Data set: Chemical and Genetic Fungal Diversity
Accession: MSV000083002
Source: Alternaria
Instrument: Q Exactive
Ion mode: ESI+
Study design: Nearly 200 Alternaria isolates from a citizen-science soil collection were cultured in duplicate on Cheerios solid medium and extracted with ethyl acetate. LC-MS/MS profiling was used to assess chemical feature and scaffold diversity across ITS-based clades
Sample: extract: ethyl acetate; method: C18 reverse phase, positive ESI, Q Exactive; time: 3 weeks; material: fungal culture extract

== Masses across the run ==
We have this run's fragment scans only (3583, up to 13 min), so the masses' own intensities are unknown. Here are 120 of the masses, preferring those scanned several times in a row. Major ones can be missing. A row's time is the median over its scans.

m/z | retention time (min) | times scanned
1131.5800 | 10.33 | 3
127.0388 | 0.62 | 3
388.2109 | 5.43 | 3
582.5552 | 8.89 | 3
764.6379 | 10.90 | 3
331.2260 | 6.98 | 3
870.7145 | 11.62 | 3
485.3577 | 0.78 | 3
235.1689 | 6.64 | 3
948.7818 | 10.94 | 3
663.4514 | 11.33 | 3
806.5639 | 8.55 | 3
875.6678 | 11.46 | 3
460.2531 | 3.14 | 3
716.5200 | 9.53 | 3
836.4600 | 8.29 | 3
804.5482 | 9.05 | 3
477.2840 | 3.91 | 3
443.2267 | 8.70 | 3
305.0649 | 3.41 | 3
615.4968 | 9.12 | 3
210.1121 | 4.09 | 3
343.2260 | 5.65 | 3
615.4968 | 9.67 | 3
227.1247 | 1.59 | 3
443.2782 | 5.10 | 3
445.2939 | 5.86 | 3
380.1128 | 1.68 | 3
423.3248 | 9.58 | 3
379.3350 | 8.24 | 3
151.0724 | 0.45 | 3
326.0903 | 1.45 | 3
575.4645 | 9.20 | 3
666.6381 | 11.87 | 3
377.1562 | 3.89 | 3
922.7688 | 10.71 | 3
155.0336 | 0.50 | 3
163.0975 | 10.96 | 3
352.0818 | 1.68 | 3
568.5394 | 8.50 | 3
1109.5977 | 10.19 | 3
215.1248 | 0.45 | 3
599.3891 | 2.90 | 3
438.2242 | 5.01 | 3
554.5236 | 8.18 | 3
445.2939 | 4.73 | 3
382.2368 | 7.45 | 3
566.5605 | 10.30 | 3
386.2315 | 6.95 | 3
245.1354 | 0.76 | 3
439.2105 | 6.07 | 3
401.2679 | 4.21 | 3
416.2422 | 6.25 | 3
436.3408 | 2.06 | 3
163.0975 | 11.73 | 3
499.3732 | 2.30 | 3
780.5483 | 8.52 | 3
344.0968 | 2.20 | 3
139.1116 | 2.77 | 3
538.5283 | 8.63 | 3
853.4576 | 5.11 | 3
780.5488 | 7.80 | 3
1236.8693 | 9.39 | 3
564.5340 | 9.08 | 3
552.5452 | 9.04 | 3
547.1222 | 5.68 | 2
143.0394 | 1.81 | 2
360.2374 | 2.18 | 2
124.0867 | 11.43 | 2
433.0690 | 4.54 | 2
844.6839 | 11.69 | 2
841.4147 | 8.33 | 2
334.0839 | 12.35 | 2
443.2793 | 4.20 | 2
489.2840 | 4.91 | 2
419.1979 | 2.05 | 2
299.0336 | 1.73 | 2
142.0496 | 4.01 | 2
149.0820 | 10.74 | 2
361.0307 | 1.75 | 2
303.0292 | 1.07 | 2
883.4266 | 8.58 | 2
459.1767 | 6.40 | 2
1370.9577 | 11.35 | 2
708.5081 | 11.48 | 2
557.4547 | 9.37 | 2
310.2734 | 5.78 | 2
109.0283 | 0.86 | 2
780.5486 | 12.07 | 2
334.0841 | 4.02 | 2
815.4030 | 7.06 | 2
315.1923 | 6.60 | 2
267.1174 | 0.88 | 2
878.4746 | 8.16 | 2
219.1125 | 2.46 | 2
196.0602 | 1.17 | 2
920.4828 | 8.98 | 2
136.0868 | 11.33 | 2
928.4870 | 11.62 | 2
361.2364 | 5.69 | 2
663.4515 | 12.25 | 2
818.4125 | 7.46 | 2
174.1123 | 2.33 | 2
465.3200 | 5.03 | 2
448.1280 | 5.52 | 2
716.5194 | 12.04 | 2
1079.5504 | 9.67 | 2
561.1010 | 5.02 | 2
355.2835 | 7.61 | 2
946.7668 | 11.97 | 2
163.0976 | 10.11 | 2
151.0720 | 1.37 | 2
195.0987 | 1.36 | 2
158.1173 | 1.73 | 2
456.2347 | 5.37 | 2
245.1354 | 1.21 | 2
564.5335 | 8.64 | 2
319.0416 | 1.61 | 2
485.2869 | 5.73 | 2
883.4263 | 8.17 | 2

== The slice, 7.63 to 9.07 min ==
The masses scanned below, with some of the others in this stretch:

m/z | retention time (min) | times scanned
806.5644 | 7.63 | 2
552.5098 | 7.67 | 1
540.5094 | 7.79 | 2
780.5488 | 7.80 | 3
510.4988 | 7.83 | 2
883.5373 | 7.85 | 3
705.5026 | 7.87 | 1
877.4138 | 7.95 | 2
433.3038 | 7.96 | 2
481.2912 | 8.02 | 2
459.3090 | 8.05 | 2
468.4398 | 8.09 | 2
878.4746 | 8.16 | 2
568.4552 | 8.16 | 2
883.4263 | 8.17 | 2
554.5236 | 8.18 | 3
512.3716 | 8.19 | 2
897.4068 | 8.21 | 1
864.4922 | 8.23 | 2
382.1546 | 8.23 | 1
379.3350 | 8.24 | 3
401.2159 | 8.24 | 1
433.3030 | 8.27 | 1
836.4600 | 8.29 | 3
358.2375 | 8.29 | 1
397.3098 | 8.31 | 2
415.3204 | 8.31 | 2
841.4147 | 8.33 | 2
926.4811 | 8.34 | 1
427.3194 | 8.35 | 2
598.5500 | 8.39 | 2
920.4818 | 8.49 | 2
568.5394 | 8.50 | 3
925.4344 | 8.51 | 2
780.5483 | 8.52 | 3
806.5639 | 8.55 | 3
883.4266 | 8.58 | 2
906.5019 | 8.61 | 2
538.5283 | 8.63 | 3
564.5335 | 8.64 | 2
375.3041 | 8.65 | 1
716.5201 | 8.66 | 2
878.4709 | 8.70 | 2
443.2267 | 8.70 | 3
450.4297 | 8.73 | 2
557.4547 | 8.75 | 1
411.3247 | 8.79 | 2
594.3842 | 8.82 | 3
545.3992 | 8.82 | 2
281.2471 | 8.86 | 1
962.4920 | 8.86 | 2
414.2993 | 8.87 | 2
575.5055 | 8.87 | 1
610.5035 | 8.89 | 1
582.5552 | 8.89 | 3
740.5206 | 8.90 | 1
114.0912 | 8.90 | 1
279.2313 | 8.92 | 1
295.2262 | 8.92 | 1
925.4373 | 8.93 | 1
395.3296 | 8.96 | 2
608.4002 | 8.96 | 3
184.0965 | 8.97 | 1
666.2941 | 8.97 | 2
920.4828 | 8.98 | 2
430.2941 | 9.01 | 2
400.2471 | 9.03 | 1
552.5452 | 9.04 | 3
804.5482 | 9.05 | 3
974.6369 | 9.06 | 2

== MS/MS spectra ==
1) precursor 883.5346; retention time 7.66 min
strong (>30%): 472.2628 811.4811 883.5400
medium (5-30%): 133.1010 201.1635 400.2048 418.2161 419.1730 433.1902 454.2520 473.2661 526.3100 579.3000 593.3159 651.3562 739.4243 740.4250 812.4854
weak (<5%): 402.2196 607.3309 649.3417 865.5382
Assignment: Low-mass fragments fit 133.1010 C10H13+.

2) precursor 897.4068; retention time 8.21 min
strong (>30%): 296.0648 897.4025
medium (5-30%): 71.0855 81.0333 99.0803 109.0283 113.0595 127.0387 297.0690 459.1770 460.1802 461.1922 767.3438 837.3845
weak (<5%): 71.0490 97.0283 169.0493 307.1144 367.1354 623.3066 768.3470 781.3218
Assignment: Precursor loses C2H4O2 to 837.3845. Low-mass fragments fit 169.0493 C8H9O4+, 127.0387 C6H7O3+, 113.0595 C6H9O2+, 109.0283 C6H5O2+, 99.0803 C6H11O+, 97.0283 C5H5O2+, 81.0333 C5H5O+, 71.0855 C5H11+, 71.0490 C4H7O+.

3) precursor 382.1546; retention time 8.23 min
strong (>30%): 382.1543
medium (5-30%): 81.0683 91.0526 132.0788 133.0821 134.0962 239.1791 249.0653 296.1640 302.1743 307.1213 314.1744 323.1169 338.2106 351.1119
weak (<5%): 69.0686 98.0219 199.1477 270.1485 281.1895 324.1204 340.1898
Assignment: The ion is C24H20N3O2+. This scan alone may not settle the call.

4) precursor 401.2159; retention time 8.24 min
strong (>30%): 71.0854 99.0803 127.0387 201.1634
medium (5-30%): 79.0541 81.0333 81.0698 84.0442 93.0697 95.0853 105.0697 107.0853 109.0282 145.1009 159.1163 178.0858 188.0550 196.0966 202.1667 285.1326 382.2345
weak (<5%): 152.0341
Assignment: C20H33O8+; most likely C20H32O8 as [M+H]+. No structure assigned.
Peak formulas, by exact mass: 285.1326 C14H21O6+; 201.1634 C15H21+; 159.1163 C12H15+; 145.1009 C11H13+; 127.0387 C6H7O3+; 109.0282 C6H5O2+; 107.0853 C8H11+; 105.0697 C8H9+; 99.0803 C6H11O+; 95.0853 C7H11+; 93.0697 C7H9+; 81.0698 C6H9+; 81.0333 C5H5O+; 79.0541 C6H7+; 71.0854 C5H11+

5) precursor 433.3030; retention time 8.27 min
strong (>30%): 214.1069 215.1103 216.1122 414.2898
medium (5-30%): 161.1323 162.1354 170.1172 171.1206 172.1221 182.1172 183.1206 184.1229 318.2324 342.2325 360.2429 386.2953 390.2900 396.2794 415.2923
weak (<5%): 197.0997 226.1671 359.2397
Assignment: Low-mass fragments fit 170.1172 C9H16NO2+, 161.1323 C12H17+.

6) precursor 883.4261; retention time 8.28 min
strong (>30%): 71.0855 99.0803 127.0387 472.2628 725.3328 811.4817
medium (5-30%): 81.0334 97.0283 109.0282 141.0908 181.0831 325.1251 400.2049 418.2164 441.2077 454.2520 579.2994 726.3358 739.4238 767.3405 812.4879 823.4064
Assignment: Tentative composition C42H68NaO18+. This scan alone may not settle the call.
Peak formulas, by exact mass: 823.4064 C40H64NaO16+ (C2H4O2 lost); 725.3328 C34H54NaO15+; 441.2077 C20H34NaO9+; 325.1251 C14H22NaO7+; 181.0831 C8H14NaO3+; 141.0908 C8H13O2+; 127.0387 C6H7O3+; 109.0282 C6H5O2+; 99.0803 C6H11O+; 97.0283 C5H5O2+; 81.0334 C5H5O+; 71.0855 C5H11+

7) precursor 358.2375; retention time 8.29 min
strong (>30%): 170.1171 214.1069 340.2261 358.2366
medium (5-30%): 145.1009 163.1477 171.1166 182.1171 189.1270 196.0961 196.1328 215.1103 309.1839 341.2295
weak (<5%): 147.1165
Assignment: Precursor loses H2O to 340.2261. Low-mass fragments fit 171.1166 C13H15+, 170.1171 C9H16NO2+, 163.1477 C12H19+, 145.1009 C11H13+.

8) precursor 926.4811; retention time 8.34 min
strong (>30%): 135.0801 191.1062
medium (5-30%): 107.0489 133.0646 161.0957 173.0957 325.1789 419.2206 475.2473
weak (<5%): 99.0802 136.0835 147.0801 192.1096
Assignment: Tentatively CC(C)(c1ccc(OCC(O)COc2ccc(C(C)(C)c3ccc(OCC4CO4)cc3)cc2)cc1)c1ccc(OCC(O)COc2ccc(C(C)(C)c3ccc(OCC4CO4)cc3)cc2)cc1 (C57H64O10, [M+NH4]+). Class: Benzene and substituted derivatives.
Peak formulas, by exact mass: 475.2473 C30H35O5+; 419.2206 C27H31O4+; 325.1789 C21H25O3+; 191.1062 C12H15O2+; 173.0957 C12H13O+; 161.0957 C11H13O+; 147.0801 C10H11O+; 135.0801 C9H11O+; 133.0646 C9H9O+; 107.0489 C7H7O+; 99.0802 C6H11O+
Structure candidates for C57H64O10 [M+NH4]+, most likely first: CC(C)(c1ccc(OCC(O)COc2ccc(C(C)(C)c3ccc(OCC4CO4)cc3)cc2)cc1)c1ccc(OCC(O)COc2ccc(C(C)(C)c3ccc(OCC4CO4)cc3)cc2)cc1: 0.65; something else: 0.35

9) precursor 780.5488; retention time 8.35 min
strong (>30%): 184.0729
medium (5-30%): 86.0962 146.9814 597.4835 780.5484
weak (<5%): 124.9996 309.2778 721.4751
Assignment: Tentative composition C42H80NNaO8P+. Class: Glycerophospholipids.
Peak formulas, by exact mass: 780.5484 C42H80NNaO8P+ precursor; 721.4751 C39H71NaO8P+ (C3H9N lost); 309.2778 C20H37O2+; 146.9814 C2H5NaO4P+; 86.0962 C5H12N+

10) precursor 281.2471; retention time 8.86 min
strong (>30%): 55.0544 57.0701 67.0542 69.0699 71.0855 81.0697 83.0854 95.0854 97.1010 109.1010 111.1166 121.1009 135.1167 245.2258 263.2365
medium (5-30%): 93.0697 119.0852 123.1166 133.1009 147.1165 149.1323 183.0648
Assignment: The ion is C18H33O2+. Class: Fatty Acyls.
Peak formulas, by exact mass: 263.2365 C18H31O+ (H2O lost); 245.2258 C18H29+ (2 H2O lost); 149.1323 C11H17+; 147.1165 C11H15+; 135.1167 C10H15+; 133.1009 C10H13+; 123.1166 C9H15+; 119.0852 C9H11+; 111.1166 C8H15+; 109.1010 C8H13+; 97.1010 C7H13+; 95.0854 C7H11+; 93.0697 C7H9+; 83.0854 C6H11+; 81.0697 C6H9+; 71.0855 C5H11+; 69.0699 C5H9+; 67.0542 C5H7+; 57.0701 C4H9+; 55.0544 C4H7+

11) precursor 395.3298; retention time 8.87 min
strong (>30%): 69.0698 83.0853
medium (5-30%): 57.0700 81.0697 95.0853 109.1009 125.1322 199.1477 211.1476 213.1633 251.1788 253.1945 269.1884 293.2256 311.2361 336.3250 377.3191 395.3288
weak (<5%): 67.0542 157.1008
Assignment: The ion is C28H43O+. Class: Steroids and steroid derivatives.
Peak formulas, by exact mass: 395.3288 C28H43O+ precursor; 377.3191 C28H41+ (H2O lost); 311.2361 C22H31O+ (C6H12 lost); 293.2256 C22H29+; 253.1945 C19H25+; 251.1788 C19H23+; 213.1633 C16H21+; 211.1476 C16H19+; 199.1477 C15H19+; 157.1008 C12H13+; 125.1322 C9H17+; 109.1009 C8H13+; 95.0853 C7H11+; 83.0853 C6H11+; 81.0697 C6H9+; 69.0698 C5H9+; 67.0542 C5H7+; 57.0700 C4H9+

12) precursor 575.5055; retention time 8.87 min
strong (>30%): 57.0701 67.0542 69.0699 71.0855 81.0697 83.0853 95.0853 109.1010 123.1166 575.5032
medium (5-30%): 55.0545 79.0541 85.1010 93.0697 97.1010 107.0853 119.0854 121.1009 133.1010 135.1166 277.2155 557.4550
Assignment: Candidate ion formulas, none certain: C34H71O4S+, score 0.33. Low-mass fragments fit 135.1166 C10H15+, 133.1010 C10H13+, 123.1166 C9H15+, 119.0854 C9H11+, 109.1010 C8H13+, 107.0853 C8H11+, 97.1010 C7H13+, 95.0853 C7H11+, 93.0697 C7H9+, 85.1010 C6H13+, 83.0853 C6H11+, 81.0697 C6H9+, 79.0541 C6H7+, 71.0855 C5H11+, 69.0699 C5H9+, 67.0542 C5H7+, 57.0701 C4H9+, 55.0545 C4H7+.

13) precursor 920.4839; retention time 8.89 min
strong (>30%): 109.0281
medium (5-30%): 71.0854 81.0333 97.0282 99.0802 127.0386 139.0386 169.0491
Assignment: C44H74NO19+; most likely C44H70O19 as [M+NH4]+. No structure assigned. Class: Saccharolipids.
Peak formulas, by exact mass: 169.0491 C8H9O4+; 139.0386 C7H7O3+; 127.0386 C6H7O3+; 109.0281 C6H5O2+; 99.0802 C6H11O+; 97.0282 C5H5O2+; 81.0333 C5H5O+; 71.0854 C5H11+

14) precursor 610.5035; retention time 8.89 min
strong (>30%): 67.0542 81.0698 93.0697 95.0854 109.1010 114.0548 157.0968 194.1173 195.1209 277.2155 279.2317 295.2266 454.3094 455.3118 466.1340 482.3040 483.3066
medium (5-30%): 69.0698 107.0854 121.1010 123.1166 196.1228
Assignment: The ion is C36H68NO6+. This ion alone may not settle the call.
Peak formulas, by exact mass: 295.2266 C18H31O3+; 279.2317 C18H31O2+; 277.2155 C18H29O2+; 194.1173 C11H16NO2+; 123.1166 C9H15+; 114.0548 C5H8NO2+; 109.1010 C8H13+; 107.0854 C8H11+; 95.0854 C7H11+; 93.0697 C7H9+; 81.0698 C6H9+; 69.0698 C5H9+; 67.0542 C5H7+

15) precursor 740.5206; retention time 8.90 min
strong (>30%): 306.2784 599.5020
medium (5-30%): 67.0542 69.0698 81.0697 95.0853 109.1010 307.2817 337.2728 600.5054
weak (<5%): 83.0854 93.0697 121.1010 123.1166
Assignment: [M+H]+ of PE 36:4, C41H74NO8P (rule-based lipid annotation).
Peak formulas, by exact mass: 599.5020 C39H67O4+; 337.2728 C21H37O3+; 306.2784 C20H36NO+; 123.1166 C9H15+; 109.1010 C8H13+; 95.0853 C7H11+; 93.0697 C7H9+; 83.0854 C6H11+; 81.0697 C6H9+; 69.0698 C5H9+; 67.0542 C5H7+

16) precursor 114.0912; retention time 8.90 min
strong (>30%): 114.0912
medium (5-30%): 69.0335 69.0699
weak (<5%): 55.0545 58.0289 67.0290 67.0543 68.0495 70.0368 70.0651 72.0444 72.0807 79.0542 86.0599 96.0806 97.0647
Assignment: The ion is C6H12NO+.
Peak formulas, by exact mass: 114.0912 C6H12NO+ precursor; 97.0647 C6H9O+ (NH3 lost); 96.0806 C6H10N+ (H2O lost); 86.0599 C4H8NO+ (C2H4 lost); 79.0542 C6H7+ (H2O + NH3 lost); 72.0807 C4H10N+ (C2H2O lost); 72.0444 C3H6NO+ (C3H6 lost); 70.0651 C4H8N+ (C2H4O lost); 69.0699 C5H9+ (CH3NO lost); 69.0335 C4H5O+ (C2H7N lost); 68.0495 C4H6N+ (C2H6O lost); 67.0543 C5H7+ (CH5NO lost); 58.0289 C2H4NO+ (C4H8 lost); 55.0545 C4H7+ (C2H5NO lost)

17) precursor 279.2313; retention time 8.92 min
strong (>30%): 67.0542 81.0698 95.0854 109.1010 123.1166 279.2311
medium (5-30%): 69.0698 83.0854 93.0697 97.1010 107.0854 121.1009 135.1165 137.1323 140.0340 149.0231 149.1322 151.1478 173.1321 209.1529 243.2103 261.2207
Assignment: The ion is C18H31O2+.
Peak formulas, by exact mass: 279.2311 C18H31O2+ precursor; 261.2207 C18H29O+ (H2O lost); 243.2103 C18H27+ (2 H2O lost); 209.1529 C13H21O2+ (C5H10 lost); 151.1478 C11H19+; 149.1322 C11H17+; 137.1323 C10H17+; 135.1165 C10H15+; 123.1166 C9H15+; 109.1010 C8H13+; 107.0854 C8H11+; 97.1010 C7H13+; 95.0854 C7H11+; 93.0697 C7H9+; 83.0854 C6H11+; 81.0698 C6H9+; 69.0698 C5H9+; 67.0542 C5H7+

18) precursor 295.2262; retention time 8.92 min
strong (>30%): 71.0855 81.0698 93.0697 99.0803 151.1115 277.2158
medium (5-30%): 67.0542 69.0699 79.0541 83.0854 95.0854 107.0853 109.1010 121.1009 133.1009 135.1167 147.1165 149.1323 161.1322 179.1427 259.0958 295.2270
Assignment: The ion is C18H31O3+. Class: Fatty Acyls.
Peak formulas, by exact mass: 295.2270 C18H31O3+ precursor; 277.2158 C18H29O2+ (H2O lost); 179.1427 C12H19O+; 161.1322 C12H17+; 151.1115 C10H15O+; 149.1323 C11H17+; 147.1165 C11H15+; 135.1167 C10H15+; 133.1009 C10H13+; 109.1010 C8H13+; 107.0853 C8H11+; 99.0803 C6H11O+; 95.0854 C7H11+; 93.0697 C7H9+; 83.0854 C6H11+; 81.0698 C6H9+; 79.0541 C6H7+; 71.0855 C5H11+; 69.0699 C5H9+; 67.0542 C5H7+

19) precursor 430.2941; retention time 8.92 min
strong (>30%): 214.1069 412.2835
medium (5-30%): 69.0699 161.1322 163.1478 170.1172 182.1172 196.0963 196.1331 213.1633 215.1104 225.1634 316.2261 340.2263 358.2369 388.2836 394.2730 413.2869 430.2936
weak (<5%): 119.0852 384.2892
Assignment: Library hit: CCC(C)c1c(O)c(C(=O)C2C3C(C)CC(C)CC3C=CC2C2(C)OC2C)c(O)n1C; C26H39NO4; [M+H]+.
Peak formulas, by exact mass: 430.2936 C26H40NO4+ precursor; 412.2835 C26H38NO3+ (H2O lost); 394.2730 C26H36NO2+ (2 H2O lost); 388.2836 C24H38NO3+ (C2H2O lost); 384.2892 C25H38NO2+ (CH2O2 lost); 358.2369 C22H32NO3+ (piece *C1C=CC2CC(C)CC(C)C2C1C(=O)c1c(O)c(C(C)CC)n(C)c1O); 340.2263 C22H30NO2+ (C4H10O2 lost); 316.2261 C20H30NO2+; 225.1634 C17H21+; 214.1069 C10H16NO4+; 213.1633 C16H21+; 196.1331 C11H18NO2+; 196.0963 C10H14NO3+ (piece *C(=O)c1c(O)c(C(C)CC)n(C)c1O); 182.1172 C10H16NO2+; 170.1172 C9H16NO2+ (piece *c1c(O)c(C(C)CC)n(C)c1O); 163.1478 C12H19+; 161.1322 C12H17+; 119.0852 C9H11+; 69.0699 C5H9+

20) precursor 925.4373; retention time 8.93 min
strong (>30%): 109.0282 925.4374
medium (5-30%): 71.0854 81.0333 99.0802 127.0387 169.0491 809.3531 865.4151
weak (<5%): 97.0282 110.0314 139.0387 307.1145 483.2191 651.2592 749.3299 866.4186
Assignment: Comes out with scan 13, and the two masses fit one molecule, C44H70O19, as [M+NH4]+ there and [M+Na]+ here. The ion is then C44H70NaO19+.
Peak formulas, by exact mass: 925.4374 C44H70NaO19+ precursor; 865.4151 C42H66NaO17+ (C2H4O2 lost); 809.3531 C38H58NaO17+; 651.2592 C30H44NaO14+; 483.2191 C22H36NaO10+; 307.1145 C14H20NaO6+; 169.0491 C8H9O4+; 139.0387 C7H7O3+; 127.0387 C6H7O3+; 109.0282 C6H5O2+; 99.0802 C6H11O+; 97.0282 C5H5O2+; 81.0333 C5H5O+; 71.0854 C5H11+

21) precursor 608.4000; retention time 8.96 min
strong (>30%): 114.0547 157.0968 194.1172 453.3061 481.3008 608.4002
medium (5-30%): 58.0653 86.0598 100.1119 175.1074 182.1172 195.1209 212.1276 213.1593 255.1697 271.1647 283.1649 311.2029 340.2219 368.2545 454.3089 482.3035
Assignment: C31H54N5O7+; most likely C31H53N5O7 as [M+H]+. No structure assigned.
Peak formulas, by exact mass: 608.4002 C31H54N5O7+ precursor; 481.3008 C24H41N4O6+; 453.3061 C23H41N4O5+; 368.2545 C19H34N3O4+; 340.2219 C17H30N3O4+; 283.1649 C14H23N2O4+; 271.1647 C13H23N2O4+; 255.1697 C13H23N2O3+; 213.1593 C11H21N2O2+; 212.1276 C11H18NO3+; 194.1172 C11H16NO2+; 182.1172 C10H16NO2+; 175.1074 C7H15N2O3+; 157.0968 C7H13N2O2+; 114.0547 C5H8NO2+; 100.1119 C6H14N+; 86.0598 C4H8NO+; 58.0653 C3H8N+
Structure candidates for C31H53N5O7 [M+H]+, most likely first: CCC(C)C1NC(=O)C2CCCN2C(=O)C(C(C)CC)OC(=O)CCNC(=O)C(C)N(C)C(=O)C(C(C)CC)N(C)C1=O: 0.07; CCC(C)C1N=C(O)C2CCCN2C(=O)C(CC(C)C)OC(=O)CCN=C(O)C(C)N(C)C(=O)C(C(C)CC)N(C)C1=O: 0.06; something else: 0.87

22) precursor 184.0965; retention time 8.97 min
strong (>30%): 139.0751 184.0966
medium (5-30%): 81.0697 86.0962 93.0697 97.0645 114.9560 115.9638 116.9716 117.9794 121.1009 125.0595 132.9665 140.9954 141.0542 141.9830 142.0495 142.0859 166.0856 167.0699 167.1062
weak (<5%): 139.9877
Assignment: The ion is C9H14NO3+.
Peak formulas, by exact mass: 184.0966 C9H14NO3+ precursor; 167.0699 C9H11O3+ (NH3 lost); 166.0856 C9H12NO2+ (H2O lost); 142.0859 C7H12NO2+ (C2H2O lost); 142.0495 C6H8NO3+ (C3H6 lost); 141.0542 C7H9O3+ (C2H5N lost); 139.0751 C8H11O2+ (CH3NO lost); 125.0595 C7H9O2+ (C2H5NO lost); 97.0645 C6H9O+ (C3H5NO2 lost); 93.0697 C7H9+ (C2H5NO3 lost); 86.0962 C5H12N+ (C4H2O3 lost); 81.0697 C6H9+
Structure candidates for C9H13NO3 [M+H]+, most likely first: 3-Aipta, CC(=O)C1=C(O)C(C(C)C)NC1=O: 0.18; something else: 0.82

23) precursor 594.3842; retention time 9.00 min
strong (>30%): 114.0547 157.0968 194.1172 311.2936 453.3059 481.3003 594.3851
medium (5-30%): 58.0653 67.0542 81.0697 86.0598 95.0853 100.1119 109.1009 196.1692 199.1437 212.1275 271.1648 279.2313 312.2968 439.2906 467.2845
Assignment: C30H52N5O7+; most likely C30H51N5O7 as [M+H]+. No structure assigned. Class: Peptidomimetics.
Peak formulas, by exact mass: 594.3851 C30H52N5O7+ precursor; 481.3003 C24H41N4O6+; 467.2845 C23H39N4O6+; 453.3059 C23H41N4O5+; 439.2906 C22H39N4O5+; 311.2936 C20H39O2+; 279.2313 C18H31O2+; 271.1648 C13H23N2O4+; 212.1275 C11H18NO3+; 199.1437 C10H19N2O2+; 196.1692 C12H22NO+; 194.1172 C11H16NO2+; 157.0968 C7H13N2O2+; 114.0547 C5H8NO2+; 109.1009 C8H13+; 100.1119 C6H14N+; 95.0853 C7H11+; 86.0598 C4H8NO+; 81.0697 C6H9+; 67.0542 C5H7+; 58.0653 C3H8N+

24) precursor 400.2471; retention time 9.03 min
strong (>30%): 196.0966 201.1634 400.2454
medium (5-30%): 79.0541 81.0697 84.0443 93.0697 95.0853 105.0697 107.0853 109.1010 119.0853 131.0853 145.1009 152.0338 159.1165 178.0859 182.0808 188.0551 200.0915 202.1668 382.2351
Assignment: Level 3: C24H33NO4 | [M+H]+ | Altersetin or isomer | CC=CC=CC1C=CC2CC(C)CCC2C1(C)C(O)=C1C(=O)C(C(C)O)N=C1O The spectrum does not separate it from CC=CC=CC1C=CC2CC(C)CCC2C1(C)C(=O)c1c(O)[nH]c(C(C)O)c1O.
Peak formulas, by exact mass: 400.2454 C24H34NO4+ precursor; 201.1634 C15H21+; 196.0966 C10H14NO3+; 182.0808 C9H12NO3+; 178.0859 C10H12NO2+; 159.1165 C12H15+; 152.0338 C7H6NO3+; 145.1009 C11H13+; 131.0853 C10H11+; 119.0853 C9H11+; 109.1010 C8H13+; 107.0853 C8H11+; 105.0697 C8H9+; 95.0853 C7H11+; 93.0697 C7H9+; 84.0443 C4H6NO+; 81.0697 C6H9+; 79.0541 C6H7+

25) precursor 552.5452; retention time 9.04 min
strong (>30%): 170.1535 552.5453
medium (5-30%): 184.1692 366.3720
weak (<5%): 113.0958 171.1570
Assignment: C34H70N3O2+; most likely C34H69N3O2 as [M+H]+. No structure assigned. Class: Fatty Acyls.
Peak formulas, by exact mass: 552.5453 C34H70N3O2+ precursor; 366.3720 C24H48NO+; 184.1692 C11H22NO+; 170.1535 C10H20NO+; 113.0958 C7H13O+
Structure candidates for C34H69N3O2 [M+H]+, most likely first: CCCCCCCCCCCCCCCCCCCC(=O)NCCCCNCCCNC(=O)CCCCCC (in silico): 0.12; something else: 0.88

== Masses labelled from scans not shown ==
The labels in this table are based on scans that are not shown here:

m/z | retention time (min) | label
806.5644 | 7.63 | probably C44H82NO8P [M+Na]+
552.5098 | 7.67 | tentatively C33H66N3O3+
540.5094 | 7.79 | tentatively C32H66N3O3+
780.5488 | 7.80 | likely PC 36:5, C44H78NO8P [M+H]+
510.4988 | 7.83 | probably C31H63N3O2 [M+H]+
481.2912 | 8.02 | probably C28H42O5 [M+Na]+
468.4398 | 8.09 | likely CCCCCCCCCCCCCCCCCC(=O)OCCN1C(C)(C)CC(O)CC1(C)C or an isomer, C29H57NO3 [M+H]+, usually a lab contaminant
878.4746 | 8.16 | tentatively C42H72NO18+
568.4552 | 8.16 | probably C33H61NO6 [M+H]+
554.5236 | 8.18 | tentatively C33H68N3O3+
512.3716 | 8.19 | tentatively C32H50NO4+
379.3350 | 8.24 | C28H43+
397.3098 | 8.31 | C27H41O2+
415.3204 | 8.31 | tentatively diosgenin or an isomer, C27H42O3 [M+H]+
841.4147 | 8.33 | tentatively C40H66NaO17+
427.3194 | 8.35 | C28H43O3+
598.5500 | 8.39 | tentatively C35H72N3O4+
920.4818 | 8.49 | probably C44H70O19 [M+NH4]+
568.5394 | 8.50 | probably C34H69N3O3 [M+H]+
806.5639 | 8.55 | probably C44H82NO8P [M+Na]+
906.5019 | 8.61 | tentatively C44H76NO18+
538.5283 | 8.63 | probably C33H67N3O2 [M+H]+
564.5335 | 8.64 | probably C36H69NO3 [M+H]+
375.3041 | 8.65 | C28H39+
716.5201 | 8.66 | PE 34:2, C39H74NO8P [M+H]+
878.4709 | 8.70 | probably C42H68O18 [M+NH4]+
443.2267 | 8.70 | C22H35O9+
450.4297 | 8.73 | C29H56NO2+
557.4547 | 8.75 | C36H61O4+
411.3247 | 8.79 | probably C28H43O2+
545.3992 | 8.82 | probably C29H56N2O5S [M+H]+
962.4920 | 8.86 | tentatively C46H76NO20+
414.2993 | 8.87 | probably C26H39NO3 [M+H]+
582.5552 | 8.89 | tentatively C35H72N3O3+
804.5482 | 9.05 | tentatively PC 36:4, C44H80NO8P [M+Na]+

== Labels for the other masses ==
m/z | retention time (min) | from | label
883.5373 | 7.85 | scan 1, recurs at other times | unassigned (perhaps background, or a peak's tail)
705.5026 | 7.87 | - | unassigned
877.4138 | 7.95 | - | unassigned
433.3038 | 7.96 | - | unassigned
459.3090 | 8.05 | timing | probably [M+H]+ of the molecule that gives 481.2912 (C28H42O5)
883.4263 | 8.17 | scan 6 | tentatively C42H68NaO18+
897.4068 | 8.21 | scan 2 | unassigned
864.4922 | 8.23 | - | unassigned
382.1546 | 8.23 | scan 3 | probably C24H20N3O2+
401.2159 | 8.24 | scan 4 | probably C20H32O8 [M+H]+
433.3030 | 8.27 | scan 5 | unassigned
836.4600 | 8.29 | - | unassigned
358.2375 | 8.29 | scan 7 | unassigned
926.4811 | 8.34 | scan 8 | tentatively CC(C)(c1ccc(OCC(O)COc2ccc(C(C)(C)c3ccc(OCC4CO4)cc3)cc2)cc1)c1ccc(OCC(O)COc2ccc(C(C)(C)c3ccc(OCC4CO4)cc3)cc2)cc1, C57H64O10 [M+NH4]+, usually a lab contaminant
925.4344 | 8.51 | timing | probably [M+Na]+ of the molecule that gives 920.4818 (C44H70O19)
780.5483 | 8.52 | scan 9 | tentatively C42H80NNaO8P+
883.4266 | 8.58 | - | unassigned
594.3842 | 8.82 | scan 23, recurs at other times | probably C30H51N5O7 [M+H]+ (perhaps background, or a peak's tail)
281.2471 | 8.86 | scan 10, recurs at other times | C18H33O2+ (perhaps background, or a peak's tail)
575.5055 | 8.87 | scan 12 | unassigned
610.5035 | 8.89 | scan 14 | probably C36H68NO6+
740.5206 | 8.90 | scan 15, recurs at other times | PE 36:4, C41H74NO8P [M+H]+ (perhaps background, or a peak's tail)
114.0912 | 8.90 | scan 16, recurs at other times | C6H12NO+ (perhaps background, or a peak's tail)
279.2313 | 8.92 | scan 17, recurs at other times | C18H31O2+ (perhaps background, or a peak's tail)
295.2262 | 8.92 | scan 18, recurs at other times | C18H31O3+ (perhaps background, or a peak's tail)
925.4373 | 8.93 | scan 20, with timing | probably [M+Na]+ of the molecule that gives 920.4828 (C44H70O19)
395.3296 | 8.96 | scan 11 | C28H43O+
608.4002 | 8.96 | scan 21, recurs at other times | probably C31H53N5O7 [M+H]+ (perhaps background, or a peak's tail)
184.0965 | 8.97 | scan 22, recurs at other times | C9H14NO3+ (perhaps background, or a peak's tail)
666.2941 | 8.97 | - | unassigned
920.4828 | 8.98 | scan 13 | probably C44H70O19 [M+NH4]+
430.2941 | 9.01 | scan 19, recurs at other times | putatively CCC(C)c1c(O)c(C(=O)C2C3C(C)CC(C)CC3C=CC2C2(C)OC2C)c(O)n1C, C26H39NO4 [M+H]+ (perhaps background, or a peak's tail)
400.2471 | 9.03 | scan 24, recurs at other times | tentatively Altersetin or an isomer, C24H33NO4 [M+H]+ (perhaps background, or a peak's tail)
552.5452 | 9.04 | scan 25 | probably C34H69N3O2 [M+H]+
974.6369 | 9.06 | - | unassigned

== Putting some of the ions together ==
- At 8.02 min, 2 masses probably come from one molecule, C28H42O5: 481.2912 [M+Na]+ and 459.3090 [M+H]+.
- At 8.49 min, 2 masses probably come from one molecule, C44H70O19: 920.4818 [M+NH4]+ and 925.4344 [M+Na]+.
- At 8.98 min, 2 masses probably come from one molecule, C44H70O19: 920.4828 [M+NH4]+ and 925.4373 [M+Na]+.